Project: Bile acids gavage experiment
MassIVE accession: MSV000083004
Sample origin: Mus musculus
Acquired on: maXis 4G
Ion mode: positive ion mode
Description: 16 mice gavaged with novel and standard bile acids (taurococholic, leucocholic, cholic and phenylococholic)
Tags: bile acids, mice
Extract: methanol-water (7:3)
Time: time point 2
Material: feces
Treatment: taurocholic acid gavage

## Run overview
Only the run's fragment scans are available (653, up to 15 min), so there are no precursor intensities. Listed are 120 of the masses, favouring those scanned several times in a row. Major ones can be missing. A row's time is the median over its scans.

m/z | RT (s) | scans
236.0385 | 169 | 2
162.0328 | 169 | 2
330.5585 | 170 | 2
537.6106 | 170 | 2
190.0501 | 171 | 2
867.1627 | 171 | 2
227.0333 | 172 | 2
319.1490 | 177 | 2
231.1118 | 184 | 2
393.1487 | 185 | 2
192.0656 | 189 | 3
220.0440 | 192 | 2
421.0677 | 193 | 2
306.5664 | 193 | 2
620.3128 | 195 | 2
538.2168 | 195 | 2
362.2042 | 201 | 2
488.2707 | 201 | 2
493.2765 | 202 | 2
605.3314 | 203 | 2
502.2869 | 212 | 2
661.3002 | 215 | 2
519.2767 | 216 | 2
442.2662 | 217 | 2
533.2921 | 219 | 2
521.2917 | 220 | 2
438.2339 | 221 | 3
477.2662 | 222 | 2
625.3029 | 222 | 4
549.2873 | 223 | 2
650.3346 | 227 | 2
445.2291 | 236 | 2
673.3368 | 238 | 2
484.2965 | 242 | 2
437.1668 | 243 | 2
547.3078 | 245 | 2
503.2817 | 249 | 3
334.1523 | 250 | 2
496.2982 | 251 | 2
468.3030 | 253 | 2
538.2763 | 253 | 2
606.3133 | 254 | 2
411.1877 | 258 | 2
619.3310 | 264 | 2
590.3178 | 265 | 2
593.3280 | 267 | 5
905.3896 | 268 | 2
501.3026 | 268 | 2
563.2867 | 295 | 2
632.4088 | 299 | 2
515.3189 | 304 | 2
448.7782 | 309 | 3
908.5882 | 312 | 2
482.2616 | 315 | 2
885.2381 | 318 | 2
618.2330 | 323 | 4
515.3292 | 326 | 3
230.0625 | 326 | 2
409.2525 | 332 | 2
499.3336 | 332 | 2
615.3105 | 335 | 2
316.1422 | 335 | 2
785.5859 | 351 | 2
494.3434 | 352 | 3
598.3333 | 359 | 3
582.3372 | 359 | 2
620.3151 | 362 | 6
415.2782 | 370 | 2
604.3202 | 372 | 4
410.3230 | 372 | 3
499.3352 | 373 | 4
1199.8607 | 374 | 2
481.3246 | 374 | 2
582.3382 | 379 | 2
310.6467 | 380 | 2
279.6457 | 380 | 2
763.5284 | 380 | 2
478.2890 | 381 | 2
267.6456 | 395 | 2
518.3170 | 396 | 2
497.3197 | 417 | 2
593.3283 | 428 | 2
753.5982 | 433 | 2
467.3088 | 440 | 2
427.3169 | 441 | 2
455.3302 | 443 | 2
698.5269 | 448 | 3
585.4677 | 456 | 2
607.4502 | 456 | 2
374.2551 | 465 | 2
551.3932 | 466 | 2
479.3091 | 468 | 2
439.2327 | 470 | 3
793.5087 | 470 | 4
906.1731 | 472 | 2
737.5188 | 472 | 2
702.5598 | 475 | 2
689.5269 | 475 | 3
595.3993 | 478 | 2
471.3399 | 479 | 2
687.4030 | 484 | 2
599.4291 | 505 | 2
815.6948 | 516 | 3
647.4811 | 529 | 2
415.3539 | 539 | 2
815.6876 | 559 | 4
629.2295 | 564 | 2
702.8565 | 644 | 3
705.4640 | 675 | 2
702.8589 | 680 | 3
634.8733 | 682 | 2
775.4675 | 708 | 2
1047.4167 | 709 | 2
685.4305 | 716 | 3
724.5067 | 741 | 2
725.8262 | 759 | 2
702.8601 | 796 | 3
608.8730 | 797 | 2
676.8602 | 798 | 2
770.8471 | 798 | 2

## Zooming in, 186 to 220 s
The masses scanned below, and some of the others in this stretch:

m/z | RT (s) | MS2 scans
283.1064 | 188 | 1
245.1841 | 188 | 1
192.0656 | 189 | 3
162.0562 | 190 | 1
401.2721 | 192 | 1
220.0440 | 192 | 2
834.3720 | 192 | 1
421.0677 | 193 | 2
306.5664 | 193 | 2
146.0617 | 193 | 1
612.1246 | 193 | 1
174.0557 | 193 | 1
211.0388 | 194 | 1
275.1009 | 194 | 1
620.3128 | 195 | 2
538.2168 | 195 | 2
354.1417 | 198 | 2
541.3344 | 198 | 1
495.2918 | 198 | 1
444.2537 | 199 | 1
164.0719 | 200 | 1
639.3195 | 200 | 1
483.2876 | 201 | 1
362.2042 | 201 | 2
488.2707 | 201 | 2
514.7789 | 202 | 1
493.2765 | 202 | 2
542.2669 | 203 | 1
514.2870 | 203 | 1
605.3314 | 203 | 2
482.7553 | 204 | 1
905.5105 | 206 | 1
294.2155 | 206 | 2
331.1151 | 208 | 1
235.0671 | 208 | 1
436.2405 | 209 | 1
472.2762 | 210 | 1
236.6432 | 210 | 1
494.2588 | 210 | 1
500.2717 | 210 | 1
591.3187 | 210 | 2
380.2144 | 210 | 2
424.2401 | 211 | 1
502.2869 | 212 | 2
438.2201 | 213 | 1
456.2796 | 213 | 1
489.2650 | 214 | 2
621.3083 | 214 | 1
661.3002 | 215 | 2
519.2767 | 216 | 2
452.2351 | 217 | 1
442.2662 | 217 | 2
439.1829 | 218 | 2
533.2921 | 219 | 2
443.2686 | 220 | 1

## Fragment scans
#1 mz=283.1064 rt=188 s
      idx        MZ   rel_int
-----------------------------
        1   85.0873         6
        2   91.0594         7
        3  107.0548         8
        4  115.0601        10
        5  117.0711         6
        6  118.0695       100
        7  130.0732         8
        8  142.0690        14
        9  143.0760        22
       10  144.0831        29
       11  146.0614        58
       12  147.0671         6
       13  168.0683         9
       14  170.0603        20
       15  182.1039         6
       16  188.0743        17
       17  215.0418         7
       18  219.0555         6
Best ion formula, uncertain: C16H15N2O3+. This scan alone may not settle the call. Some main peaks are unassigned, so the spectrum may be mixed.

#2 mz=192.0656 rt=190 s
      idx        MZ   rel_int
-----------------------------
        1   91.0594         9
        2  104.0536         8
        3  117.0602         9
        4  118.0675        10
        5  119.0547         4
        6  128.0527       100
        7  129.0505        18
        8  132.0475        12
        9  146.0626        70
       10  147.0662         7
Best ion formula, uncertain: C10H10NO3+. Another ion of the same compound would help confirm this. Some main peaks are unassigned, so the spectrum may be mixed.

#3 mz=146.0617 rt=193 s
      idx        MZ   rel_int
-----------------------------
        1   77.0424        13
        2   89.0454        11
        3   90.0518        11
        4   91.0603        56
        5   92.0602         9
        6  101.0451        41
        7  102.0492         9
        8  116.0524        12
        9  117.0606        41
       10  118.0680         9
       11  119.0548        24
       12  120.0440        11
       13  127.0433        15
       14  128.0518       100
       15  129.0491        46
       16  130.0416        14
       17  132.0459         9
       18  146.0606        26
Best ion formula, uncertain: C6H12NOS+. May be an in-source fragment. Some main peaks are unassigned, so the spectrum may be mixed.

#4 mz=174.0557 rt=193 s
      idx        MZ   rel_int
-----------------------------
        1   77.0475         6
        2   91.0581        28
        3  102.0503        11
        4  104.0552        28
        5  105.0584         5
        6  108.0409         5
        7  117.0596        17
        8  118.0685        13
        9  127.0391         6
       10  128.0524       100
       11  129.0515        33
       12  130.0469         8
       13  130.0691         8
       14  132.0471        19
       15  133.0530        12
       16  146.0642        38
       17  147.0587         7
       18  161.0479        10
Precursor loses C2H2O to 132.0471, CH2O2 to 128.0524. Formula: undetermined. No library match.

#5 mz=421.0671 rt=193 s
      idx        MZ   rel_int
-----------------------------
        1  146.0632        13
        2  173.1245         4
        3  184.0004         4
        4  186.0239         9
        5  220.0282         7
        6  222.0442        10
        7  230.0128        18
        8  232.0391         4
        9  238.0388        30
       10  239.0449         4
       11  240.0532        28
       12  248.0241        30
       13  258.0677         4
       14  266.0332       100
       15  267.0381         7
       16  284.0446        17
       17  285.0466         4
Ranked ion formulas (unconfirmed): C18H17N2O8S+ 0.26. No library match.

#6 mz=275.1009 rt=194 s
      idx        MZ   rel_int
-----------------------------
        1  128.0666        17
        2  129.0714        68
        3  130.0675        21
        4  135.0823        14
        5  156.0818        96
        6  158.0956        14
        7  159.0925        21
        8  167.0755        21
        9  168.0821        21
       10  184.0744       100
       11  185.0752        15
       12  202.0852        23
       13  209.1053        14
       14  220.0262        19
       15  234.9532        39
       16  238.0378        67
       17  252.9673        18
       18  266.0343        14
Formula: undetermined. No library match.

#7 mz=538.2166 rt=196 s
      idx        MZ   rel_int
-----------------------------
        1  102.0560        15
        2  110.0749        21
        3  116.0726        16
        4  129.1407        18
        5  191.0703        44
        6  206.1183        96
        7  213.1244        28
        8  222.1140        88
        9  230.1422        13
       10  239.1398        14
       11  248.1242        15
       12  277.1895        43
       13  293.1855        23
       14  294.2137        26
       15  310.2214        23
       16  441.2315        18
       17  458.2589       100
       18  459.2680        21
Ion C25H36N3O8S+, likely [M+H]+ of C25H35N3O8S; structure open. This scan alone may not settle the call.
Peaks: 102.0560: C4H8NO2+ | 191.0703: C11H11O3+ | 206.1183: C12H16NO2+ | 213.1244: C10H17N2O3+ | 222.1140: C12H16NO3+ | 230.1422: C14H18N2O+• | 239.1398: C12H19N2O3+ | 248.1242: C9H18N3O5+ | 293.1855: C16H25N2O3+

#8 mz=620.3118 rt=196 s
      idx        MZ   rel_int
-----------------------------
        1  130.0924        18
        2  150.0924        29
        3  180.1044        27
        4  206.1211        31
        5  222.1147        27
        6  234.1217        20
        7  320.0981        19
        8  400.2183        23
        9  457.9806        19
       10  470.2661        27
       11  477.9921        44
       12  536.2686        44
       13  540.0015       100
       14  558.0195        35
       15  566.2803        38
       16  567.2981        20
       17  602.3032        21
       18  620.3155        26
Precursor loses H2O to 602.3032. Fragments with one fitting formula: 150.0924 C9H12NO+. Formula: undetermined. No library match.

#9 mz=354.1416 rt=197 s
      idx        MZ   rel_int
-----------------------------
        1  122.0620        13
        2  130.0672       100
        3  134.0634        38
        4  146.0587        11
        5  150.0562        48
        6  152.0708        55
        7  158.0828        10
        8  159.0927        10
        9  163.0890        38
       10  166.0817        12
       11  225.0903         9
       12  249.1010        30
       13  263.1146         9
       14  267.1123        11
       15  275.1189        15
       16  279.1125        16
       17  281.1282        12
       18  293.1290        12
Ion C19H20N3O4+, likely [M+H]+ of C19H19N3O4; structure open.
Structure candidates for C19H19N3O4 [M+H]+, most likely first: Cc1ncc(CO)c(C2NC(C(=O)O)Cc3c2[nH]c2ccccc32)c1O 0.46 | Cc1ncc(CO)c(C=NC(Cc2c[nH]c3ccccc23)C(=O)O)c1O 0.09 | O=C(O)C1=CC(=CC=NC(Cc2c[nH]c3ccccc23)C(=O)O)CCN1 0.03 | not listed 0.42
Peaks: 150.0562: C8H8NO2+ | 152.0708: C8H10NO2+ | 159.0927: C10H11N2+ | 166.0817: C4H12N3O4+ | 225.0903: C15H13O2+ | 249.1010: C16H13N2O+ | 267.1123: C16H15N2O2+ (loss of C3H5NO2) | 275.1189: C18H15N2O+ (loss of CH5NO3) | 279.1125: C17H15N2O2+ (loss of C2H5NO2) | 281.1282: C17H17N2O2+ (loss of C2H3NO2) | 293.1290: C18H17N2O2+ (loss of CH3NO2)

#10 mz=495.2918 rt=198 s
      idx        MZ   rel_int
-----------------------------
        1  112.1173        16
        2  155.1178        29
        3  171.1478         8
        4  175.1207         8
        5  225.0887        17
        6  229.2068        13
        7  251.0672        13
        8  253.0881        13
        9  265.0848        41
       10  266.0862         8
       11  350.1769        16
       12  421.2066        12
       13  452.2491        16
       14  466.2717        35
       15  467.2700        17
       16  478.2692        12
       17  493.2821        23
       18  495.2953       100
Precursor loses NH3 to 478.2692. Formula: undetermined. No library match.

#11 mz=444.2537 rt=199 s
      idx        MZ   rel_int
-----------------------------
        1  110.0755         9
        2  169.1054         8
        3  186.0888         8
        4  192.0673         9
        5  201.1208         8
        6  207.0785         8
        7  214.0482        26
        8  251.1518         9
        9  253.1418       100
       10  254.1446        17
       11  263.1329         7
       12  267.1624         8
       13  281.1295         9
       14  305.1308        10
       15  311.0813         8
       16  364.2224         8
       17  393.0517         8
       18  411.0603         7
Formula: undetermined. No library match.

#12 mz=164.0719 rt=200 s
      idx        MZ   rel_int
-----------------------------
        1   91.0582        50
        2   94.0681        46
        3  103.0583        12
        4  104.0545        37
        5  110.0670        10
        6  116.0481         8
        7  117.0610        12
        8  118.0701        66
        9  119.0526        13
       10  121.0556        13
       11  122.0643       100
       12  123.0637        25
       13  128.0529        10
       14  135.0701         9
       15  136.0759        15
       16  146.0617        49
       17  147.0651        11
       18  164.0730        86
Best ion formula, uncertain: C6H14NO2S+. The call may need more than this one scan.

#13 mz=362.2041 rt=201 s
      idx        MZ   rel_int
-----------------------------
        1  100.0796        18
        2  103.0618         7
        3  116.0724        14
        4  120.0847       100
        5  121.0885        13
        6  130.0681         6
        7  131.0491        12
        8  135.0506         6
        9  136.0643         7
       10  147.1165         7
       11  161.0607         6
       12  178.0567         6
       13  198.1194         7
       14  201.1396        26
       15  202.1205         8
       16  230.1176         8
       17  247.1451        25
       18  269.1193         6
Best ion formula, uncertain: C19H28N3O4+. This scan alone may not settle the call. Some main peaks are unassigned, so the spectrum may be mixed.

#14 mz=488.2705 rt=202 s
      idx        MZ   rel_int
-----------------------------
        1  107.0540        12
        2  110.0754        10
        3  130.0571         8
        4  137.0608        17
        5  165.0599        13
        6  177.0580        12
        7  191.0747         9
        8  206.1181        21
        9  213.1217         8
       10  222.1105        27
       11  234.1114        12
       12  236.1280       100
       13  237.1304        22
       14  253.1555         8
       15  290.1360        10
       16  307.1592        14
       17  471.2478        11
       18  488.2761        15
Best ion formula, uncertain: C26H38N3O6+.
Peaks: 137.0608: C8H9O2+ | 177.0580: C13H7N+• | 206.1181: C12H16NO2+ | 234.1114: C13H16NO3+ | 236.1280: C13H18NO3+ | 253.1555: C13H21N2O3+ | 290.1360: C11H20N3O6+ | 307.1592: C20H21NO2+• | 471.2478: C26H35N2O6+ (loss of NH3) | 488.2761: C26H38N3O6+ (precursor)

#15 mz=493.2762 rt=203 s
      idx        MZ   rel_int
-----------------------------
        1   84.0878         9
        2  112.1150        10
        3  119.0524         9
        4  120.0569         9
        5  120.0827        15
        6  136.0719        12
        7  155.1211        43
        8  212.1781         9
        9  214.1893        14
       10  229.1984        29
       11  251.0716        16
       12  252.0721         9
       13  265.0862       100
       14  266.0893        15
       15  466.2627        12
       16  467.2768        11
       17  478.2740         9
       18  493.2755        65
Formula: undetermined. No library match.

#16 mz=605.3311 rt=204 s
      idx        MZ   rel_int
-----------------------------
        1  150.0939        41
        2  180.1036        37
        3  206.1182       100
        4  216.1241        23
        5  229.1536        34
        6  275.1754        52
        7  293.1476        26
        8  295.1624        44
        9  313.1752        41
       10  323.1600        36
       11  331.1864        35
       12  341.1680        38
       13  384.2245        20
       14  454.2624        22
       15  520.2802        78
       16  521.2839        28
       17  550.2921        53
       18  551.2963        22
Best ion formula, uncertain: C27H49N4O11+. This scan alone may not settle the call.
Peaks: 180.1036: C10H14NO2+ | 206.1182: C12H16NO2+ | 216.1241: C10H18NO4+ | 229.1536: C11H21N2O3+ | 275.1754: C16H23N2O2+ | 295.1624: C10H23N4O6+ | 313.1752: C15H25N2O5+ | 323.1600: C16H23N2O5+ | 331.1864: C15H27N2O6+ | 341.1680: C11H25N4O8+ | 384.2245: C16H34NO9+ | 454.2624: C20H40NO10+

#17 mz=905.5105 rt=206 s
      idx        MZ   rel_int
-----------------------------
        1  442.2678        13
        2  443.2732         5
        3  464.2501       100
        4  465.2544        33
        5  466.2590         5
Best ion formula, uncertain: C50H70N6NaO8+. Another ion of the same compound would help confirm this.

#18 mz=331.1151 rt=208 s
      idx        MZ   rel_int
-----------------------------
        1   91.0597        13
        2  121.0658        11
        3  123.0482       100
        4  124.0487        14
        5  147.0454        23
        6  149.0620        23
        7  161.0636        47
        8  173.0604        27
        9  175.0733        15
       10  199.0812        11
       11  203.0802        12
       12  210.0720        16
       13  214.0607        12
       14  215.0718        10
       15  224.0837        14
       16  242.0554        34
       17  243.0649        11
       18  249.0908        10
Fragments with one fitting formula: 121.0658 C8H9O+. Formula: undetermined. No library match.

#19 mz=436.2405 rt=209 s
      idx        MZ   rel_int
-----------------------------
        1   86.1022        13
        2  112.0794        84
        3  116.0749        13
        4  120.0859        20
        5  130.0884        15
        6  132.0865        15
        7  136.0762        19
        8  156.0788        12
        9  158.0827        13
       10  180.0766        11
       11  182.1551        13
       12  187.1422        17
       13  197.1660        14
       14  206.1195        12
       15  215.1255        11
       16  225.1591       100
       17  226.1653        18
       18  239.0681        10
Formula: undetermined. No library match.

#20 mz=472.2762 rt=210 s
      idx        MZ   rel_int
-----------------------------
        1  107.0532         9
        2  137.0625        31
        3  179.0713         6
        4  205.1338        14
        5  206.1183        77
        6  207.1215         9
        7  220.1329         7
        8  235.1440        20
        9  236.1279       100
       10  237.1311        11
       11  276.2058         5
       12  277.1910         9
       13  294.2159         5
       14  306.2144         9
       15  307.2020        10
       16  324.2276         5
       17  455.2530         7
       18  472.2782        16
Best ion formula, uncertain: C26H38N3O5+.
Structure candidates for C26H37N3O5 [M+H]+, most likely first: COc1cc(CCC(=O)NCCCN(CCCCN)C(=O)CCc2ccc(O)cc2)ccc1O (in silico) 0.07 | COc1cc(CCC(=O)NCCCCNCCCNC(=O)CCc2ccc(O)cc2)ccc1O (in silico) 0.03 | not listed 0.90
Peaks: 179.0713: C10H11O3+ | 205.1338: C12H17N2O+ | 206.1183: C12H16NO2+ | 220.1329: C13H18NO2+ | 235.1440: C13H19N2O2+ | 236.1279: C13H18NO3+ | 276.2058: C16H26N3O+ | 277.1910: C16H25N2O2+ | 307.2020: C17H27N2O3+ | 324.2276: C17H30N3O3+ | 455.2530: C26H35N2O5+ (loss of NH3) | 472.2782: C26H38N3O5+ (precursor)

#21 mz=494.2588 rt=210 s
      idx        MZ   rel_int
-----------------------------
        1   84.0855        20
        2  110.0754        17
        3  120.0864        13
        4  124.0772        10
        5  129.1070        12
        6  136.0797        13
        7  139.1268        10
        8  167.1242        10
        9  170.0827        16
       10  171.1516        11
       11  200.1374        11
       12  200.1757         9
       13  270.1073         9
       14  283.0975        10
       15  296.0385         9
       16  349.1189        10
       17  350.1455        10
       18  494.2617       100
Best ion formula, uncertain: C23H36N5O7+. This scan alone may not settle the call.

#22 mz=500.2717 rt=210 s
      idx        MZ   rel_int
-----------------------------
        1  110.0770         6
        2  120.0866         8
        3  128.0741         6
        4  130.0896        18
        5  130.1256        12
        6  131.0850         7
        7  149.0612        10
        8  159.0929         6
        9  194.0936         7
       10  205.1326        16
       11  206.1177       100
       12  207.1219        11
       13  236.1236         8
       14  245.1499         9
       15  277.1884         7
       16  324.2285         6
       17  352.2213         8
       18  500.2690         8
Best ion formula, uncertain: C27H38N3O6+.
Structure candidates for C27H37N3O6 [M+H]+, most likely first: O=C(CO)NCCCCN(CCCNC(=O)CCc1ccc(O)cc1)C(=O)CCc1ccc(O)cc1 (in silico) 0.16 | not listed 0.84
Peaks: 131.0850: C10H11+ | 149.0612: C9H9O2+ | 159.0929: C10H11N2+ | 194.0936: C9H12N3O2+ | 205.1326: C12H17N2O+ | 206.1177: C12H16NO2+ | 236.1236: C8H18N3O5+ | 245.1499: C11H21N2O4+ | 324.2285: C17H30N3O3+ | 352.2213: C18H30N3O4+

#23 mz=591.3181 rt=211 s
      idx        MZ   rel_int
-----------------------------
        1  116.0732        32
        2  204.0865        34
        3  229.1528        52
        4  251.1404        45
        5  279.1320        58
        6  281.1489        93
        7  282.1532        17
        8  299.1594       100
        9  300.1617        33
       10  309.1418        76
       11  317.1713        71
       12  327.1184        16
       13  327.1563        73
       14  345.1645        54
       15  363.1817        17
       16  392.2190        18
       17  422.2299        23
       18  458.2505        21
Ion C26H47N4O11+, likely [M+H]+ of C26H46N4O11; structure open.
Peaks: 204.0865: C8H14NO5+ | 251.1404: C13H19N2O3+ | 281.1489: C14H21N2O4+ | 299.1594: C14H23N2O5+ | 309.1418: C10H21N4O7+ | 317.1713: C14H25N2O6+ | 327.1184: C14H19N2O7+ | 327.1563: C15H23N2O6+ | 458.2505: C21H36N3O8+

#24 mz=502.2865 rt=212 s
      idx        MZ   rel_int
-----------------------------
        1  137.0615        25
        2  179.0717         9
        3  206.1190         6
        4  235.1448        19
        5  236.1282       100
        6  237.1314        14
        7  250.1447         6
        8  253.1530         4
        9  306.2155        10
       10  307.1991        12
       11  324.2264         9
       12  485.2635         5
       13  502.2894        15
Best ion formula, uncertain: C27H40N3O6+.
Structure candidates for C27H39N3O6 [M+H]+, most likely first: COc1cc(CCC(=O)NCCCN(CCCCN)C(=O)CCc2ccc(O)c(OC)c2)ccc1O (in silico) 0.09 | COc1cc(CCC(=O)NCCCCNCCCNC(=O)CCc2ccc(O)c(OC)c2)ccc1O (in silico) 0.04 | not listed 0.87
Peaks: 179.0717: C10H11O3+ | 206.1190: C12H16NO2+ | 235.1448: C13H19N2O2+ | 236.1282: C13H18NO3+ | 250.1447: C14H20NO3+ | 485.2635: C27H37N2O6+ (loss of NH3) | 502.2894: C27H40N3O6+ (precursor)

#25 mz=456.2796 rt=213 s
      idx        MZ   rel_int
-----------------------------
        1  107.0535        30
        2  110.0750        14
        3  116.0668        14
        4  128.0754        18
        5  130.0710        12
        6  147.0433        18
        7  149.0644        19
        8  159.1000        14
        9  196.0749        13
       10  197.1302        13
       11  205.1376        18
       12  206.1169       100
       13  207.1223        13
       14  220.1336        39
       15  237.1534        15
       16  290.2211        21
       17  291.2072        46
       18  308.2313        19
Ion C21H38N5O6+, likely [M+H]+ of C21H37N5O6; structure open. This scan alone may not settle the call.
Peaks: 197.1302: C10H17N2O2+ | 206.1169: C12H16NO2+ | 220.1336: C13H18NO2+ | 237.1534: C17H19N+• | 291.2072: C17H27N2O2+

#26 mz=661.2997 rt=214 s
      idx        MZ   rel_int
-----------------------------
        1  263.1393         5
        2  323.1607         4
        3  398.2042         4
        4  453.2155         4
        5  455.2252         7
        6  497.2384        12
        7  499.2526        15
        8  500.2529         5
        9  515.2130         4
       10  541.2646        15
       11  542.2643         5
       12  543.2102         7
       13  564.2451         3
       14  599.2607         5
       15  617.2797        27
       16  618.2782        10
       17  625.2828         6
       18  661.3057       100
Precursor loses 2 H2O to 625.2828, C6H10O5 to 499.2526. Formula: undetermined. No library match.

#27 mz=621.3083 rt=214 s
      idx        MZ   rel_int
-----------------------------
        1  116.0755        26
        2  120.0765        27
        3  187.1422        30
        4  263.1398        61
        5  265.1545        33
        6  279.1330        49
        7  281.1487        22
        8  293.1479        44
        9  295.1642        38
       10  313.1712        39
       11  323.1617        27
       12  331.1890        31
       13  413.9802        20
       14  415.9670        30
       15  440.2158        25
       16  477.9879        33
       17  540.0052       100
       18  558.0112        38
Best ion formula, uncertain: C30H45N4O10+. Another ion of the same compound would help confirm this.
Peaks: 120.0765: C3H10N3O2+ | 263.1398: C14H19N2O3+ | 265.1545: C14H21N2O3+ | 279.1330: C14H19N2O4+ | 281.1487: C14H21N2O4+ | 295.1642: C15H23N2O4+ | 323.1617: C16H23N2O5+

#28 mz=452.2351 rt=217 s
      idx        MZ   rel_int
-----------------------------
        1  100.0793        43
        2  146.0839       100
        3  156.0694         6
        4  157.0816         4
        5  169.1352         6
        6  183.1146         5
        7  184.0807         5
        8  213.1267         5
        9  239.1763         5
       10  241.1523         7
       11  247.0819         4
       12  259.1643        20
Ion C22H34N3O7+, likely [M+H]+ of C22H33N3O7; structure open. This scan alone may not settle the call.
Peaks: 146.0839: C9H10N2+• | 184.0807: C5H14NO6+ | 213.1267: C15H17O+ | 239.1763: C13H23N2O2+ | 247.0819: C10H15O7+ | 259.1643: C12H23N2O4+

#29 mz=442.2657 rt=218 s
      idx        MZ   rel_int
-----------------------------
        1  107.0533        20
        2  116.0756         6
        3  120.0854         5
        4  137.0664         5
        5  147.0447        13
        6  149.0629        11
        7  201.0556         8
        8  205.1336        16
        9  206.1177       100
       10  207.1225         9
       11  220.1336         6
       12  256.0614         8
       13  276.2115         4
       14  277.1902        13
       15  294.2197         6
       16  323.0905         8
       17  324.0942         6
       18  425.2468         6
Ion C25H36N3O4+, likely [M+H]+ of C25H35N3O4; structure open. Likely class: Phenols.
Structure candidates for C25H35N3O4 [M+H]+, most likely first: NCCCCN(CCCNC(=O)CCc1ccc(O)cc1)C(=O)CCc1ccc(O)cc1 (in silico) 0.16 | O=C(CCc1ccc(O)cc1)NCCCCNCCCNC(=O)CCc1ccc(O)cc1 (in silico) 0.06 | not listed 0.78
Peaks: 147.0447: C9H7O2+ | 201.0556: C12H9O3+ | 205.1336: C12H17N2O+ | 206.1177: C12H16NO2+ | 220.1336: C13H18NO2+ | 256.0614: C14H10NO4+ | 277.1902: C16H25N2O2+ | 425.2468: C25H33N2O4+ (loss of NH3)

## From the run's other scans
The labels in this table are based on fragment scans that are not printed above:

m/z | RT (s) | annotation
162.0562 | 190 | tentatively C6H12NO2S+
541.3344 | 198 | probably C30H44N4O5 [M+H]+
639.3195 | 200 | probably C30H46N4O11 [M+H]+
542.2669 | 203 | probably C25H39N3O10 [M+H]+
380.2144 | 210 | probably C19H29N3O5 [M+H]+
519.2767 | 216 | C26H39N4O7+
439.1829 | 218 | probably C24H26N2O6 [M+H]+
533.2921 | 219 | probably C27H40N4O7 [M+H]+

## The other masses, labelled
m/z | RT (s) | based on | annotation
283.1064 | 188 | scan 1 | tentatively C16H15N2O3+ (the spectrum may be mixed)
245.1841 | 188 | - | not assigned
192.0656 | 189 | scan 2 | tentatively C10H10NO3+ (the spectrum may be mixed)
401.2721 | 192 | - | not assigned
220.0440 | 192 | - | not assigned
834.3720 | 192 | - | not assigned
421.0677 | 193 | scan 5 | not assigned
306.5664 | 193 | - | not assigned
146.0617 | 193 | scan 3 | tentatively C6H12NOS+ (the spectrum may be mixed)
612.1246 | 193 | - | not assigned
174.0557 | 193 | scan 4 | not assigned
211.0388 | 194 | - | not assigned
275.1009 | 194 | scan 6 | not assigned
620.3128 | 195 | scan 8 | not assigned
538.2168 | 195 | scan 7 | probably C25H35N3O8S [M+H]+
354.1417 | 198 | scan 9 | probably C19H19N3O4 [M+H]+
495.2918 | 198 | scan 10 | not assigned
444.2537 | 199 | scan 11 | not assigned
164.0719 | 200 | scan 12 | tentatively C6H14NO2S+
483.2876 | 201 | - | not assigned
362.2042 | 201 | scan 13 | tentatively C19H28N3O4+ (the spectrum may be mixed)
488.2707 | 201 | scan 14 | tentatively C26H38N3O6+
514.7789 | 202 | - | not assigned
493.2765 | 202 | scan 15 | not assigned
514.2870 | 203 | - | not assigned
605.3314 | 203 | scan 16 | tentatively C27H49N4O11+
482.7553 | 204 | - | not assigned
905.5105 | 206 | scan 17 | tentatively C50H70N6NaO8+
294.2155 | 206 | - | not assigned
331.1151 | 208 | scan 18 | not assigned
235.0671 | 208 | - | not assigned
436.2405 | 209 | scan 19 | not assigned
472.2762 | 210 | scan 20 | tentatively C26H38N3O5+
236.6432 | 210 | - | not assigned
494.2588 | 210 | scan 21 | tentatively C23H36N5O7+
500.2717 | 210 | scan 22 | tentatively C27H38N3O6+
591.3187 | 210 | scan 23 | probably C26H46N4O11 [M+H]+
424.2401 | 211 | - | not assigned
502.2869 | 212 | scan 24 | tentatively C27H40N3O6+
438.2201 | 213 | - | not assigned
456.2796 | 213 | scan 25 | probably C21H37N5O6 [M+H]+
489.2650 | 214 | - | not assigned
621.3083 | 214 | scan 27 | tentatively C30H45N4O10+
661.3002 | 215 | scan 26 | not assigned
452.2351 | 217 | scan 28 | probably C22H33N3O7 [M+H]+
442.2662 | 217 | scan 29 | probably C25H35N3O4 [M+H]+
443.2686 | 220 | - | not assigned